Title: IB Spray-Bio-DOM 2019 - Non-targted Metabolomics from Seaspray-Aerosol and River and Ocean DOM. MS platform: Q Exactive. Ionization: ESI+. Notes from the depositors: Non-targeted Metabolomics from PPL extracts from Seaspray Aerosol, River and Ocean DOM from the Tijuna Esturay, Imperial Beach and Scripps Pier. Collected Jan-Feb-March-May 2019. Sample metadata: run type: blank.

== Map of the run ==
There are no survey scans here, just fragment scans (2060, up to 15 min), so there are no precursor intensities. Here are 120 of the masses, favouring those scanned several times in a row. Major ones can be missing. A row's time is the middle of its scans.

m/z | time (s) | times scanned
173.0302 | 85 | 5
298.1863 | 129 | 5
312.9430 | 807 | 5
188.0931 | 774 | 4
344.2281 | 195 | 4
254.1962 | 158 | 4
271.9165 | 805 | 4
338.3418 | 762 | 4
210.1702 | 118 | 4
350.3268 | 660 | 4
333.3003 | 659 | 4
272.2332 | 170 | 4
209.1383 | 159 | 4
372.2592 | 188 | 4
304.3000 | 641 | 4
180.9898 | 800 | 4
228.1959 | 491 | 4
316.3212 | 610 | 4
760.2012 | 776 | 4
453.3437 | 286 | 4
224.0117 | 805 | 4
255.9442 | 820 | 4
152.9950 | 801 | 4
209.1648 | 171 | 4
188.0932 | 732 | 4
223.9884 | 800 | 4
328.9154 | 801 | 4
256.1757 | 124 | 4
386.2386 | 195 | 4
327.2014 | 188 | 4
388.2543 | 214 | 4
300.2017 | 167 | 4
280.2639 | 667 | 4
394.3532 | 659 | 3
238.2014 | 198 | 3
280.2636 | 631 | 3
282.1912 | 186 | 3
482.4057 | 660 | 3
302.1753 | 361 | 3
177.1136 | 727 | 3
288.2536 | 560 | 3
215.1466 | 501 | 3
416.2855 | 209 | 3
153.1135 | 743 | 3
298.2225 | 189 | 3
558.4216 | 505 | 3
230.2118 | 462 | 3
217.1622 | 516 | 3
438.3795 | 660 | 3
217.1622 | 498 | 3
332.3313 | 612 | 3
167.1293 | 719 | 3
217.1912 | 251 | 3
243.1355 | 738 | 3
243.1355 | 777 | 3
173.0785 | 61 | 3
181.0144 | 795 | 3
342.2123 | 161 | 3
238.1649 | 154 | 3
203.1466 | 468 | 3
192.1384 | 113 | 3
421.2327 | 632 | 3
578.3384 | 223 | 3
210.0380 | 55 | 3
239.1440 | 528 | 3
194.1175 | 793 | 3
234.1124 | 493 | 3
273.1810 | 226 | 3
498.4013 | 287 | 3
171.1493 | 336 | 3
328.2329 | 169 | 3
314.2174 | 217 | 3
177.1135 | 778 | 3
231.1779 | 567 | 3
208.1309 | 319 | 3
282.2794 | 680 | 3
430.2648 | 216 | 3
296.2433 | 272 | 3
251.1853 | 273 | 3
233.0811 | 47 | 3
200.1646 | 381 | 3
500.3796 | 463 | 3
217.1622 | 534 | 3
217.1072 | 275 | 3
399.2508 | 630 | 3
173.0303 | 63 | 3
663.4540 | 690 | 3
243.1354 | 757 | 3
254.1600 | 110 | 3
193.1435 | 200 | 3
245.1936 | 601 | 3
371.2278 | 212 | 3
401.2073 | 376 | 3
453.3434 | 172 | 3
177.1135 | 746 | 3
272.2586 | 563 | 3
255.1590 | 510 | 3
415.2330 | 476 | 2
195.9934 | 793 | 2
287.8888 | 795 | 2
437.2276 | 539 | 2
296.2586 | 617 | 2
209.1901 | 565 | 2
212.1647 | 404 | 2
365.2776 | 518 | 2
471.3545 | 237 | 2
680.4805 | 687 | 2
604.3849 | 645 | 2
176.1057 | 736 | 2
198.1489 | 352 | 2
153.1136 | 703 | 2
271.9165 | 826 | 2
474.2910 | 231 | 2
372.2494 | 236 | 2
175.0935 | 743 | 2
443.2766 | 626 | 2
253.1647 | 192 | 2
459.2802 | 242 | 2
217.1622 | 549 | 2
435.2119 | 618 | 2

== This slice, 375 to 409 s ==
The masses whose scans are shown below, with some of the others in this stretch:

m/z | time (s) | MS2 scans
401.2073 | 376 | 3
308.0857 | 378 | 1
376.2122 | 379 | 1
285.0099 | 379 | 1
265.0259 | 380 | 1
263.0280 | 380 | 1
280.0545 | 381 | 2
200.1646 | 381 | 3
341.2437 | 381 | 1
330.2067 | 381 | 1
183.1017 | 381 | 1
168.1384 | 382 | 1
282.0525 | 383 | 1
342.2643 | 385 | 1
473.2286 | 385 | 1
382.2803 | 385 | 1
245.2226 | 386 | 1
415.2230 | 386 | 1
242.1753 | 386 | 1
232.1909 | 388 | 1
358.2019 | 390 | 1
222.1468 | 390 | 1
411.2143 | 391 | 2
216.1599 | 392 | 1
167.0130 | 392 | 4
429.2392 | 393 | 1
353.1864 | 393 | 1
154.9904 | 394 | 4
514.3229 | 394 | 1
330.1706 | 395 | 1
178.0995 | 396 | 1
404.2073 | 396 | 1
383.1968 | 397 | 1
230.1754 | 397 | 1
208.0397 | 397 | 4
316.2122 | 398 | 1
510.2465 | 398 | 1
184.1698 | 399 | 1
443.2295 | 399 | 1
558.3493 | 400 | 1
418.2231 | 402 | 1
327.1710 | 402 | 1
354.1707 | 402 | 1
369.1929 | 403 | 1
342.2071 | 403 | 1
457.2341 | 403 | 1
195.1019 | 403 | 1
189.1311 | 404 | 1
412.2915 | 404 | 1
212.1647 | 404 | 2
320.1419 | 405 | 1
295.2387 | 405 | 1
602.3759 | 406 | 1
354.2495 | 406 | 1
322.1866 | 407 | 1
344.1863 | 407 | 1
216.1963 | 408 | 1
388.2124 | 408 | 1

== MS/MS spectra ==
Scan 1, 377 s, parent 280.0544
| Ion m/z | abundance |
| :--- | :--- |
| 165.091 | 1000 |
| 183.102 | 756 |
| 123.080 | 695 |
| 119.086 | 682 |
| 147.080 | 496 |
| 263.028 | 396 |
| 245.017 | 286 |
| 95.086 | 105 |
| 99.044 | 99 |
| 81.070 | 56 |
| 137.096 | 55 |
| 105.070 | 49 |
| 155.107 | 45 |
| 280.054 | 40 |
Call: Ion C10H19BrNO3+, likely [M+NH4]+ of C10H15BrO3; structure open. Confidence 0.91.
Annotated peaks: 81.070: C6H9+; 95.086: C7H11+; 99.044: C5H7O2+; 105.070: C8H9+; 119.086: C9H11+; 123.080: C8H11O+; 137.096: C9H13O+; 147.080: C10H11O+; 155.107: C9H15O2+; 245.017: C10H14BrO2+; 263.028: C10H16BrO3+; 280.054: C10H19BrNO3+ precursor

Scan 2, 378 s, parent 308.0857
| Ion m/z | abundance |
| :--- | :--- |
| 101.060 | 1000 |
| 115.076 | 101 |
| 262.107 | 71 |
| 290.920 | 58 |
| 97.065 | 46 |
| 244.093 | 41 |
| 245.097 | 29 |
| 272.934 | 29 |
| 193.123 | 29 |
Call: By mass alone: 115.076 C6H11O2+, 101.060 C5H9O2+. Ranked ion formulas (unconfirmed): C11H15N3NaO6+, score 0.11.

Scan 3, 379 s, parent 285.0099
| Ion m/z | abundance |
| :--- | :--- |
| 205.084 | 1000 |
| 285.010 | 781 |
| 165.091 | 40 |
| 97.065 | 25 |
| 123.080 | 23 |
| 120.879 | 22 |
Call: Appears at about the same time as scan 1, and together they fit one molecule, C10H15BrO3, as [M+NH4]+ there and [M+Na]+ here. So this ion is probably C10H15BrNaO3+.
Annotated peaks: 165.091: C10H13O2+; 205.084: C10H14NaO3+; 285.010: C10H15BrNaO3+ precursor

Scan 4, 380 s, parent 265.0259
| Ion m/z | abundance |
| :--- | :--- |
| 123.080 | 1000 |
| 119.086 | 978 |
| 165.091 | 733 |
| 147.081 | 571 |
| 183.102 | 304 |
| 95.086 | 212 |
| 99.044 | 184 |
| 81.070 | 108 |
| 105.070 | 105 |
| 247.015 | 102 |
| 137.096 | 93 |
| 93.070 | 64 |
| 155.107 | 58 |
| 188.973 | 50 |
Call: Neutral losses: H2O to 247.015. By mass alone: 105.070 C8H9+, 99.044 C5H7O2+.

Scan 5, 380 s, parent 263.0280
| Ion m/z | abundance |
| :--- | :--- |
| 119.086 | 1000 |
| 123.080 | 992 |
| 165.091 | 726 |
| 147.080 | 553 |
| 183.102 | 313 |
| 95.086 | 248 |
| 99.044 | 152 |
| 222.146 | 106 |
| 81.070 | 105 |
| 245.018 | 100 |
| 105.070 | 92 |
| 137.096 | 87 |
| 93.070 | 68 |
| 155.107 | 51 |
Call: Appears at about the same time as scan 1, and the two masses fit one molecule, C10H15BrO3, as [M+NH4]+ there and [M+H]+ here. That would make the ion C10H16BrO3+.
Annotated peaks: 81.070: C6H9+; 93.070: C7H9+; 95.086: C7H11+; 99.044: C5H7O2+; 105.070: C8H9+; 119.086: C9H11+; 123.080: C8H11O+; 137.096: C9H13O+; 147.080: C10H11O+; 155.107: C9H15O2+; 165.091: C10H13O2+; 183.102: C10H15O3+; 245.018: C10H14BrO2+

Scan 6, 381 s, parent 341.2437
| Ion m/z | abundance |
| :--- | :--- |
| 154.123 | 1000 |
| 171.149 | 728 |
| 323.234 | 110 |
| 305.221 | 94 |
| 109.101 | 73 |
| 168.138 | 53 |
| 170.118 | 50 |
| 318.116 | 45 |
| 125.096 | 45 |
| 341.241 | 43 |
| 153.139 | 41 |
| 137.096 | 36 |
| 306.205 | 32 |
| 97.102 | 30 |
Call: Ion C18H33N2O4+, likely [M+H]+ of C18H32N2O4; structure open. Confidence 0.88.
Annotated peaks: 109.101: C8H13+; 125.096: C8H13O+; 153.139: C9H17N2+; 154.123: C9H16NO+; 168.138: C10H18NO+; 170.118: C9H16NO2+; 171.149: C9H19N2O+; 323.234: C18H31N2O3+; 341.241: C18H33N2O4+ precursor

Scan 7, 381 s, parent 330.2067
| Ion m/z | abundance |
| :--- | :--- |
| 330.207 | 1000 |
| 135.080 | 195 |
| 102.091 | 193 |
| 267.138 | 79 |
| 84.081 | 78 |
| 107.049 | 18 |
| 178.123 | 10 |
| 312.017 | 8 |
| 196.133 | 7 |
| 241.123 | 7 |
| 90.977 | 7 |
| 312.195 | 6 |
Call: Tentatively CN(C)CC(O)COc1ccc(C(C)(C)c2ccc(O)cc2)cc1 or a related isomer (C20H27NO3, [M+H]+). Confidence 0.51. Likely class: Benzene and substituted derivatives.
Possible structures for C20H27NO3 [M+H]+ (probability): CN(C)CC(O)COc1ccc(C(C)(C)c2ccc(O)cc2)cc1, p=0.35; CCNCC(O)COc1ccc(C(C)(C)c2ccc(O)cc2)cc1 (in silico), p=0.07; not listed, p=0.58
Annotated peaks: 84.081: C5H10N+; 102.091: C5H12NO+; 107.049: C7H7O+; 135.080: C9H11O+; 178.123: C11H16NO+; 267.138: C18H19O2+; 330.207: C20H28NO3+ precursor

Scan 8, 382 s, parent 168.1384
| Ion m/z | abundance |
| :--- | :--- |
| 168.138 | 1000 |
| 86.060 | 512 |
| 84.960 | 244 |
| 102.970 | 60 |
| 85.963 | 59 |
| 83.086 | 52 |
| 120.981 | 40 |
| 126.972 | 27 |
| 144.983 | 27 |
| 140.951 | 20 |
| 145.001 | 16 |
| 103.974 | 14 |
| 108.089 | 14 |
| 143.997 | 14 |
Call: Ion C10H18NO+, likely [M+H]+ of C10H17NO; structure open. Confidence 0.74.
Possible structures for C10H17NO [M+H]+ (probability): 1-Cyclohexylpyrrolidin-2-one, O=C1CCCN1C1CCCCC1, p=0.12; not listed, p=0.88
Annotated peaks: 83.086: C6H11+; 86.060: C4H8NO+; 168.138: C10H18NO+ precursor

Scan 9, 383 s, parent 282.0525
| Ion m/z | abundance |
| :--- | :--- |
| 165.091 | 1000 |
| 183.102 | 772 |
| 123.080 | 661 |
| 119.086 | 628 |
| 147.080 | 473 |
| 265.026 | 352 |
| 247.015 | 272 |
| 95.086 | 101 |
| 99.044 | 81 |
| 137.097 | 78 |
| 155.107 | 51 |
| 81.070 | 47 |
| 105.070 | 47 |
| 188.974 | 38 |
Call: Neutral losses: NH3 to 265.026, H2O + NH3 to 247.015. By mass alone: 165.091 C10H13O2+, 123.080 C8H11O+, 119.086 C9H11+, 99.044 C5H7O2+, 95.086 C7H11+.

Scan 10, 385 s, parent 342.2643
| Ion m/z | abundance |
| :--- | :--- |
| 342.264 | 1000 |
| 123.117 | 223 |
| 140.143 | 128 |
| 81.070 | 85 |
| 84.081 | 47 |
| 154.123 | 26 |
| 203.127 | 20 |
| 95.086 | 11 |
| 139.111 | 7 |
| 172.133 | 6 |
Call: The ion is C19H36NO4+. Confidence 1.00. Likely class: Fatty Acyls.
Annotated peaks: 81.070: C6H9+; 84.081: C5H10N+; 95.086: C7H11+; 123.117: C9H15+; 140.143: C9H18N+; 154.123: C9H16NO+; 203.127: C10H19O4+; 342.264: C19H36NO4+ precursor

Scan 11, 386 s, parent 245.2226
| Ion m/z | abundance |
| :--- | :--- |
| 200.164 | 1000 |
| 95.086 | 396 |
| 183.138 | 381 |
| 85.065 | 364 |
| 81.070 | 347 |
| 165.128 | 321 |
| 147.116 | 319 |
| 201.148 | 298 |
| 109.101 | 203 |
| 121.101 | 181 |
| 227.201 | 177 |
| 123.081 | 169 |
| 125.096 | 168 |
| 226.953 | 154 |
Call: Neutral losses: C2H7N to 200.164. By mass alone: 109.101 C8H13+, 95.086 C7H11+, 85.065 C5H9O+, 81.070 C6H9+. Ranked ion formulas (unconfirmed): C13H29N2O2+, score 0.17.

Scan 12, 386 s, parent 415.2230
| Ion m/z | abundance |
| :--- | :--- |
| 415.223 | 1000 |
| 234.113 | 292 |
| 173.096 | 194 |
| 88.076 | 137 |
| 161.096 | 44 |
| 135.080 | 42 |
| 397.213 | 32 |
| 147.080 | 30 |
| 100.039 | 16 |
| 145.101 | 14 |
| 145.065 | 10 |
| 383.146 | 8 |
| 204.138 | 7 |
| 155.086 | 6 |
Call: Ion C23H31N2O5+, likely [M+H]+ of C23H30N2O5; structure open. Confidence 0.87.
Annotated peaks: 88.076: C4H10NO+; 100.039: C4H6NO2+; 135.080: C9H11O+; 145.101: C11H13+; 147.080: C10H11O+; 161.096: C11H13O+; 173.096: C12H13O+; 234.113: C13H16NO3+; 397.213: C23H29N2O4+; 415.223: C23H31N2O5+ precursor

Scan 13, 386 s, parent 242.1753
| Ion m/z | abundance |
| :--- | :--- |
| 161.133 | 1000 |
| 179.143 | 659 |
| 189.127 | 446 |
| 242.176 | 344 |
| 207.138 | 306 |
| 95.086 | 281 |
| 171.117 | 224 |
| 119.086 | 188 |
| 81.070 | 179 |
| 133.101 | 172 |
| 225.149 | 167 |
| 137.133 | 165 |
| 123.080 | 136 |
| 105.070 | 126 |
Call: The ion is C13H24NO3+. Confidence 0.99.
Annotated peaks: 81.070: C6H9+; 95.086: C7H11+; 105.070: C8H9+; 119.086: C9H11+; 123.080: C8H11O+; 133.101: C10H13+; 137.133: C10H17+; 161.133: C12H17+; 171.117: C13H15+; 179.143: C12H19O+; 189.127: C13H17O+; 207.138: C13H19O2+; 225.149: C13H21O3+; 242.176: C13H24NO3+ precursor

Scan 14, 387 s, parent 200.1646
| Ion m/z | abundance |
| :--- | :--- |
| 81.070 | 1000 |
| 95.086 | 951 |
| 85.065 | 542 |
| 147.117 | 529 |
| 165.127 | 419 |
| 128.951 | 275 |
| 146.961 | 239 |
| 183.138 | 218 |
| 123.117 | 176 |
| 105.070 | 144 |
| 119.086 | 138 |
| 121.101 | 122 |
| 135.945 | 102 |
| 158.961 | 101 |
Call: The ion is C11H22NO2+. Confidence 0.96.
Annotated peaks: 81.070: C6H9+; 85.065: C5H9O+; 95.086: C7H11+; 105.070: C8H9+; 119.086: C9H11+; 121.101: C9H13+; 123.117: C9H15+; 147.117: C11H15+; 165.127: C11H17O+; 183.138: C11H19O2+

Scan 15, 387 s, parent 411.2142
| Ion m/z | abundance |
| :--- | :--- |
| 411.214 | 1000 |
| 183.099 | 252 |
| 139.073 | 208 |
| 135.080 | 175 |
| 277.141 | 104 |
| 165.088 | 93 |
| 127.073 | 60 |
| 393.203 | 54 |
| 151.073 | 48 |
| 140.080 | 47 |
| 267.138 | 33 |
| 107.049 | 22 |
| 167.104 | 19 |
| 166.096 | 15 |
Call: Ion C21H27N6O3+, likely [M+H]+ of C21H26N6O3; structure open. Confidence 0.92. Likely class: Benzene and substituted derivatives.
Possible structures for C21H26N6O3 [M+H]+ (probability): CC(C)(c1ccc(O)cc1)c1ccc(OCC(O)CNc2nc(N)nc(N)n2)cc1 (in silico), p=0.21; not listed, p=0.79
Annotated peaks: 107.049: C7H7O+; 135.080: C9H11O+; 165.088: C6H9N6+; 167.104: C6H11N6+; 183.099: C6H11N6O+; 277.141: C12H17N6O2+; 393.203: C21H25N6O2+; 411.214: C21H27N6O3+ precursor

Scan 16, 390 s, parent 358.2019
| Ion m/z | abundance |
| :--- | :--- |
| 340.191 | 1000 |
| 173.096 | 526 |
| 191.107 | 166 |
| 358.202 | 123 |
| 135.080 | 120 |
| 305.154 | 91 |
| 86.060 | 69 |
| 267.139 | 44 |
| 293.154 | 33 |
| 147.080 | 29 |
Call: The ion is C21H28NO4+. Confidence 1.00. Likely class: Benzene and substituted derivatives.
Annotated peaks: 86.060: C4H8NO+; 135.080: C9H11O+; 173.096: C12H13O+; 191.107: C12H15O2+; 267.139: C18H19O2+; 305.154: C21H21O2+; 340.191: C21H26NO3+; 358.202: C21H28NO4+ precursor

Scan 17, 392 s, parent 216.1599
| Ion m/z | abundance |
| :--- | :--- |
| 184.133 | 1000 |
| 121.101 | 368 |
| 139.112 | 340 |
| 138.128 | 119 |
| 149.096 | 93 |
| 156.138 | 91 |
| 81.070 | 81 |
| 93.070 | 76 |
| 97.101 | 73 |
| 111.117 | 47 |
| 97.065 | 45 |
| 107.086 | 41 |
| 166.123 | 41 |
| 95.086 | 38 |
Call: Ion C11H22NO3+, likely [M+H]+ of C11H21NO3; structure open. Confidence 1.00.
Annotated peaks: 81.070: C6H9+; 93.070: C7H9+; 97.065: C6H9O+; 97.101: C7H13+; 107.086: C8H11+; 111.117: C8H15+; 121.101: C9H13+; 138.128: C9H16N+; 139.112: C9H15O+; 149.096: C10H13O+; 156.138: C9H18NO+; 166.123: C10H16NO+; 184.133: C10H18NO2+

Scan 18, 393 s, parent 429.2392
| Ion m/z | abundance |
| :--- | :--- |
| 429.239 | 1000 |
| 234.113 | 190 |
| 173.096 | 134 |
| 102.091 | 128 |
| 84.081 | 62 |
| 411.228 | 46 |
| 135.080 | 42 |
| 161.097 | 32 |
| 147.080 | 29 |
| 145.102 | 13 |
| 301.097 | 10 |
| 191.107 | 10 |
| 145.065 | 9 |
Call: Ion C24H33N2O5+, likely [M+H]+ of C24H32N2O5; structure open. Confidence 0.83.
Annotated peaks: 84.081: C5H10N+; 102.091: C5H12NO+; 135.080: C9H11O+; 145.065: C10H9O+; 145.102: C11H13+; 147.080: C10H11O+; 161.097: C11H13O+; 173.096: C12H13O+; 191.107: C12H15O2+; 234.113: C13H16NO3+; 411.228: C24H31N2O4+; 429.239: C24H33N2O5+ precursor

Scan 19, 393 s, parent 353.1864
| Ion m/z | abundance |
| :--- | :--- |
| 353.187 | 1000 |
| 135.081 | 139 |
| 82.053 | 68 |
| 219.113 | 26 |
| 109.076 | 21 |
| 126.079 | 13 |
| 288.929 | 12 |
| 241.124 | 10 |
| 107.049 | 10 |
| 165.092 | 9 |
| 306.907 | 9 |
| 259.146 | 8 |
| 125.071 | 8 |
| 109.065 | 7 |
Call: Ion C21H25N2O3+, likely [M+H]+ of C21H24N2O3; structure open. Confidence 0.95. Likely class: Benzene and substituted derivatives.
Possible structures for C21H24N2O3 [M+H]+ (probability): CC(C)(c1ccc(O)cc1)c1ccc(OCC(O)Cn2ccnc2)cc1 (in silico), p=0.21; not listed, p=0.79
Annotated peaks: 107.049: C7H7O+; 109.065: C7H9O+; 109.076: C6H9N2+; 125.071: C6H9N2O+; 135.081: C9H11O+; 165.092: C10H13O2+; 219.113: C12H15N2O2+; 353.187: C21H25N2O3+ precursor

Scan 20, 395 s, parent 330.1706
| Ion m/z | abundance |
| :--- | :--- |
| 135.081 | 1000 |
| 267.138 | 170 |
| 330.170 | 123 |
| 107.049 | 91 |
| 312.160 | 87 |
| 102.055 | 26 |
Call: The ion is C19H24NO4+. Confidence 1.00. Likely class: Benzene and substituted derivatives.
Annotated peaks: 107.049: C7H7O+; 135.081: C9H11O+; 267.138: C18H19O2+; 312.160: C19H22NO3+; 330.170: C19H24NO4+ precursor

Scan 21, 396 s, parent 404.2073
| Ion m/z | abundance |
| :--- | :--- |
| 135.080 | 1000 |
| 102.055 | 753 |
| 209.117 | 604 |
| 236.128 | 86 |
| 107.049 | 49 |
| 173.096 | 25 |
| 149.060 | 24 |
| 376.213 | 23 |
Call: The ion is C22H30NO6+. Confidence 0.99.
Annotated peaks: 102.055: C4H8NO2+; 107.049: C7H7O+; 135.080: C9H11O+; 209.117: C12H17O3+; 236.128: C13H18NO3+

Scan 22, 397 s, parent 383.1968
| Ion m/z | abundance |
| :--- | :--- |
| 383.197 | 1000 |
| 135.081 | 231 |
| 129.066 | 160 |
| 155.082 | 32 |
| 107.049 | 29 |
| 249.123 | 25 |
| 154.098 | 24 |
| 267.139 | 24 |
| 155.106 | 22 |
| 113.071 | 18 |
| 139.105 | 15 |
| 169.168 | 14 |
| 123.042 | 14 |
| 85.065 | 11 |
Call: Best ion formula, uncertain: C22H27N2O4+. Confidence 0.76.
Annotated peaks: 85.065: C5H9O+; 107.049: C7H7O+; 113.071: C5H9N2O+; 129.066: C5H9N2O2+; 135.081: C9H11O+; 155.082: C7H11N2O2+; 249.123: C13H17N2O3+; 383.197: C22H27N2O4+ precursor

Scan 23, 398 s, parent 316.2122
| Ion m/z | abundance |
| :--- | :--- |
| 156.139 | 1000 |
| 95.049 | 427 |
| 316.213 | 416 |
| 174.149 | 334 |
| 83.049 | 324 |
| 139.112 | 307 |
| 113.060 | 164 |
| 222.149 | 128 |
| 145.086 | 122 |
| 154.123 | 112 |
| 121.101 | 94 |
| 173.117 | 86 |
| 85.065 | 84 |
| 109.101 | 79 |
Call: The ion is C16H30NO5+. Confidence 0.98.
Annotated peaks: 83.049: C5H7O+; 85.065: C5H9O+; 95.049: C6H7O+; 109.101: C8H13+; 113.060: C6H9O2+; 121.101: C9H13+; 139.112: C9H15O+; 145.086: C7H13O3+; 154.123: C9H16NO+; 156.139: C9H18NO+; 173.117: C9H17O3+; 174.149: C9H20NO2+; 222.149: C13H20NO2+; 316.213: C16H30NO5+ precursor

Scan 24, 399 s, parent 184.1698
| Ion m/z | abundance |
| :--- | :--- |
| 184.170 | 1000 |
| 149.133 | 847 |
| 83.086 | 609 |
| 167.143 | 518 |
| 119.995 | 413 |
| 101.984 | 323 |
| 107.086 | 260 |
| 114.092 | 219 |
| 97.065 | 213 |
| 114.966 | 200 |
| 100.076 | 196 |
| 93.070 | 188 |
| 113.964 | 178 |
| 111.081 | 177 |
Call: The ion is C11H22NO+. Confidence 1.00.
Possible structures for C11H23NO2 [M+H-H2O]+ (probability): 3-hydroxyundecanamide, CCCCCCCCC(O)CC(N)=O, p=0.05; not listed, p=0.95
Annotated peaks: 83.086: C6H11+; 93.070: C7H9+; 97.065: C6H9O+; 100.076: C5H10NO+; 107.086: C8H11+; 111.081: C7H11O+; 114.092: C6H12NO+; 149.133: C11H17+; 167.143: C11H19O+; 184.170: C11H22NO+ precursor

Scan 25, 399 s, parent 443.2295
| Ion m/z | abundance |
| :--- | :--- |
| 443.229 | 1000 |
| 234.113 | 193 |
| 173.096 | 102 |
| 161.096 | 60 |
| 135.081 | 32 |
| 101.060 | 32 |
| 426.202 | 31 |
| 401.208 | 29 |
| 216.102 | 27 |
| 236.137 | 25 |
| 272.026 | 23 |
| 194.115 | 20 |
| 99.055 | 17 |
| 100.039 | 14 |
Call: Ion C23H31N4O5+, likely [M+H]+ of C23H30N4O5; structure open. Confidence 0.73.
Annotated peaks: 99.055: C4H7N2O+; 100.039: C4H6NO2+; 101.060: C5H9O2+; 135.081: C9H11O+; 161.096: C11H13O+; 173.096: C12H13O+; 216.102: C13H14NO2+; 234.113: C13H16NO3+; 401.208: C22H29N2O5+; 426.202: C23H28N3O5+; 443.229: C23H31N4O5+ precursor

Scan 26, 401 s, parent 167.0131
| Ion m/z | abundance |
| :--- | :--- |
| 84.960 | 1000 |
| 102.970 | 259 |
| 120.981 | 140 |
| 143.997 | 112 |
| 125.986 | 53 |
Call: Likely inorganic or metal-containing ion. Confidence 0.80.

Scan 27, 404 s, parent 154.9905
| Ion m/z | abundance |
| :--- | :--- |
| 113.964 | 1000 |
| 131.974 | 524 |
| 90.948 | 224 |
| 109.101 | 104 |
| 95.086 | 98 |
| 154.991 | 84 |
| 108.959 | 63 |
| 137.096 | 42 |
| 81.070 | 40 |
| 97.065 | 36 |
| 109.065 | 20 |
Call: Probably not a sample metabolite as such: iron adduct ion, FeC4H7N2O+. Confidence 0.92.

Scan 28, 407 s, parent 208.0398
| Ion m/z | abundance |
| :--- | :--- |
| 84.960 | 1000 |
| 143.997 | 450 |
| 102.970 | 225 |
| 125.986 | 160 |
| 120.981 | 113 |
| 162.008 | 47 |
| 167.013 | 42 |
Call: Probably not a sample metabolite as such: calcium adduct ion, CaC7H10N3O2+. Confidence 0.80.

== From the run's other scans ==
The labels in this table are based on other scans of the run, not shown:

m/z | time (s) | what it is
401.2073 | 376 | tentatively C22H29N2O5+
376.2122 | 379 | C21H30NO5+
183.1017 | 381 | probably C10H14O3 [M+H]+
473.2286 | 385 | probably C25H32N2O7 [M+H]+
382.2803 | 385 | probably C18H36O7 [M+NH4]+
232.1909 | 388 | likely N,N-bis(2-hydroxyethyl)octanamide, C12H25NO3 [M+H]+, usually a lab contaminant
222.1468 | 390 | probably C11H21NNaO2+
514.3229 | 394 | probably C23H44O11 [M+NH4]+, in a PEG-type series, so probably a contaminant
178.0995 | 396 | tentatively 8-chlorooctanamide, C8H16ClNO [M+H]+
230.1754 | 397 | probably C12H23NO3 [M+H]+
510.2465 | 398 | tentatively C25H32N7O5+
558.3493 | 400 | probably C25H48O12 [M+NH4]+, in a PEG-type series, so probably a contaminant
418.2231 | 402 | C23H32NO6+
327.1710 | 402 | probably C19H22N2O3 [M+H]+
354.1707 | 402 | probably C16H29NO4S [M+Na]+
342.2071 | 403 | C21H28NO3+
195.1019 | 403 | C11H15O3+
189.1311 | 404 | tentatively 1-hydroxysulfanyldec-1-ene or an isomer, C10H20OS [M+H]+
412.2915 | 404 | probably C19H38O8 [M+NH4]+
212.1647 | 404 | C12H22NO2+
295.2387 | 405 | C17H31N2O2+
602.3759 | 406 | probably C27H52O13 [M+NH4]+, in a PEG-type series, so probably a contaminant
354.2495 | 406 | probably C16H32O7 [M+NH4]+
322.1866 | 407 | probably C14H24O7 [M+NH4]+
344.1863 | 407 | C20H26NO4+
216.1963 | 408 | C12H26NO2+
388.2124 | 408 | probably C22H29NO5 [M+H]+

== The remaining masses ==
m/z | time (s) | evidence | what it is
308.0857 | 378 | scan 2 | unknown
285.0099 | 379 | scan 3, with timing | probably [M+Na]+ of the molecule that gives 280.0545 (C10H15BrO3)
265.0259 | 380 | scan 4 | unknown
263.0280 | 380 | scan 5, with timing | probably [M+H]+ of the molecule that gives 280.0545 (C10H15BrO3)
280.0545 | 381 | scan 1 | probably C10H15BrO3 [M+NH4]+
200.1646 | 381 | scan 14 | C11H22NO2+
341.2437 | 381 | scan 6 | probably C18H32N2O4 [M+H]+
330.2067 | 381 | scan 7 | tentatively CN(C)CC(O)COc1ccc(C(C)(C)c2ccc(O)cc2)cc1 or an isomer, C20H27NO3 [M+H]+, usually a lab contaminant
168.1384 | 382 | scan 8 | probably C10H17NO [M+H]+
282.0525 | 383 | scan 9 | unknown
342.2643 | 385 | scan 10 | C19H36NO4+
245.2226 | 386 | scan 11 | unknown
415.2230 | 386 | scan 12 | probably C23H30N2O5 [M+H]+
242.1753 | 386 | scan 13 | C13H24NO3+
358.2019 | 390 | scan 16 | C21H28NO4+
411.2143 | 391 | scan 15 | probably C21H26N6O3 [M+H]+
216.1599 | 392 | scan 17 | probably C11H21NO3 [M+H]+
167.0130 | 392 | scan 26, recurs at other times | probably an inorganic or metal-containing ion (perhaps background, or a peak's tail)
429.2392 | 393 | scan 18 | probably C24H32N2O5 [M+H]+
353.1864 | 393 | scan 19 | probably C21H24N2O3 [M+H]+
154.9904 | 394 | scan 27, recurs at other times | probably an iron adduct ion (perhaps background, or a peak's tail)
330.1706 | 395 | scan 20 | C19H24NO4+
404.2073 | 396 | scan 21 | C22H30NO6+
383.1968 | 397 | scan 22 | tentatively C22H27N2O4+
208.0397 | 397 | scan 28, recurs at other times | probably a calcium adduct ion (perhaps background, or a peak's tail)
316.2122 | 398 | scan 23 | C16H30NO5+
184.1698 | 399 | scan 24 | C11H22NO+
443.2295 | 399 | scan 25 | probably C23H30N4O5 [M+H]+
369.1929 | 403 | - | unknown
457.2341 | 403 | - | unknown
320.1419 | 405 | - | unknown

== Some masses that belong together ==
- At 381 s, 3 masses probably come from one molecule, C10H15BrO3: 280.0545 [M+NH4]+, 263.0280 [M+H]+ and 285.0099 [M+Na]+.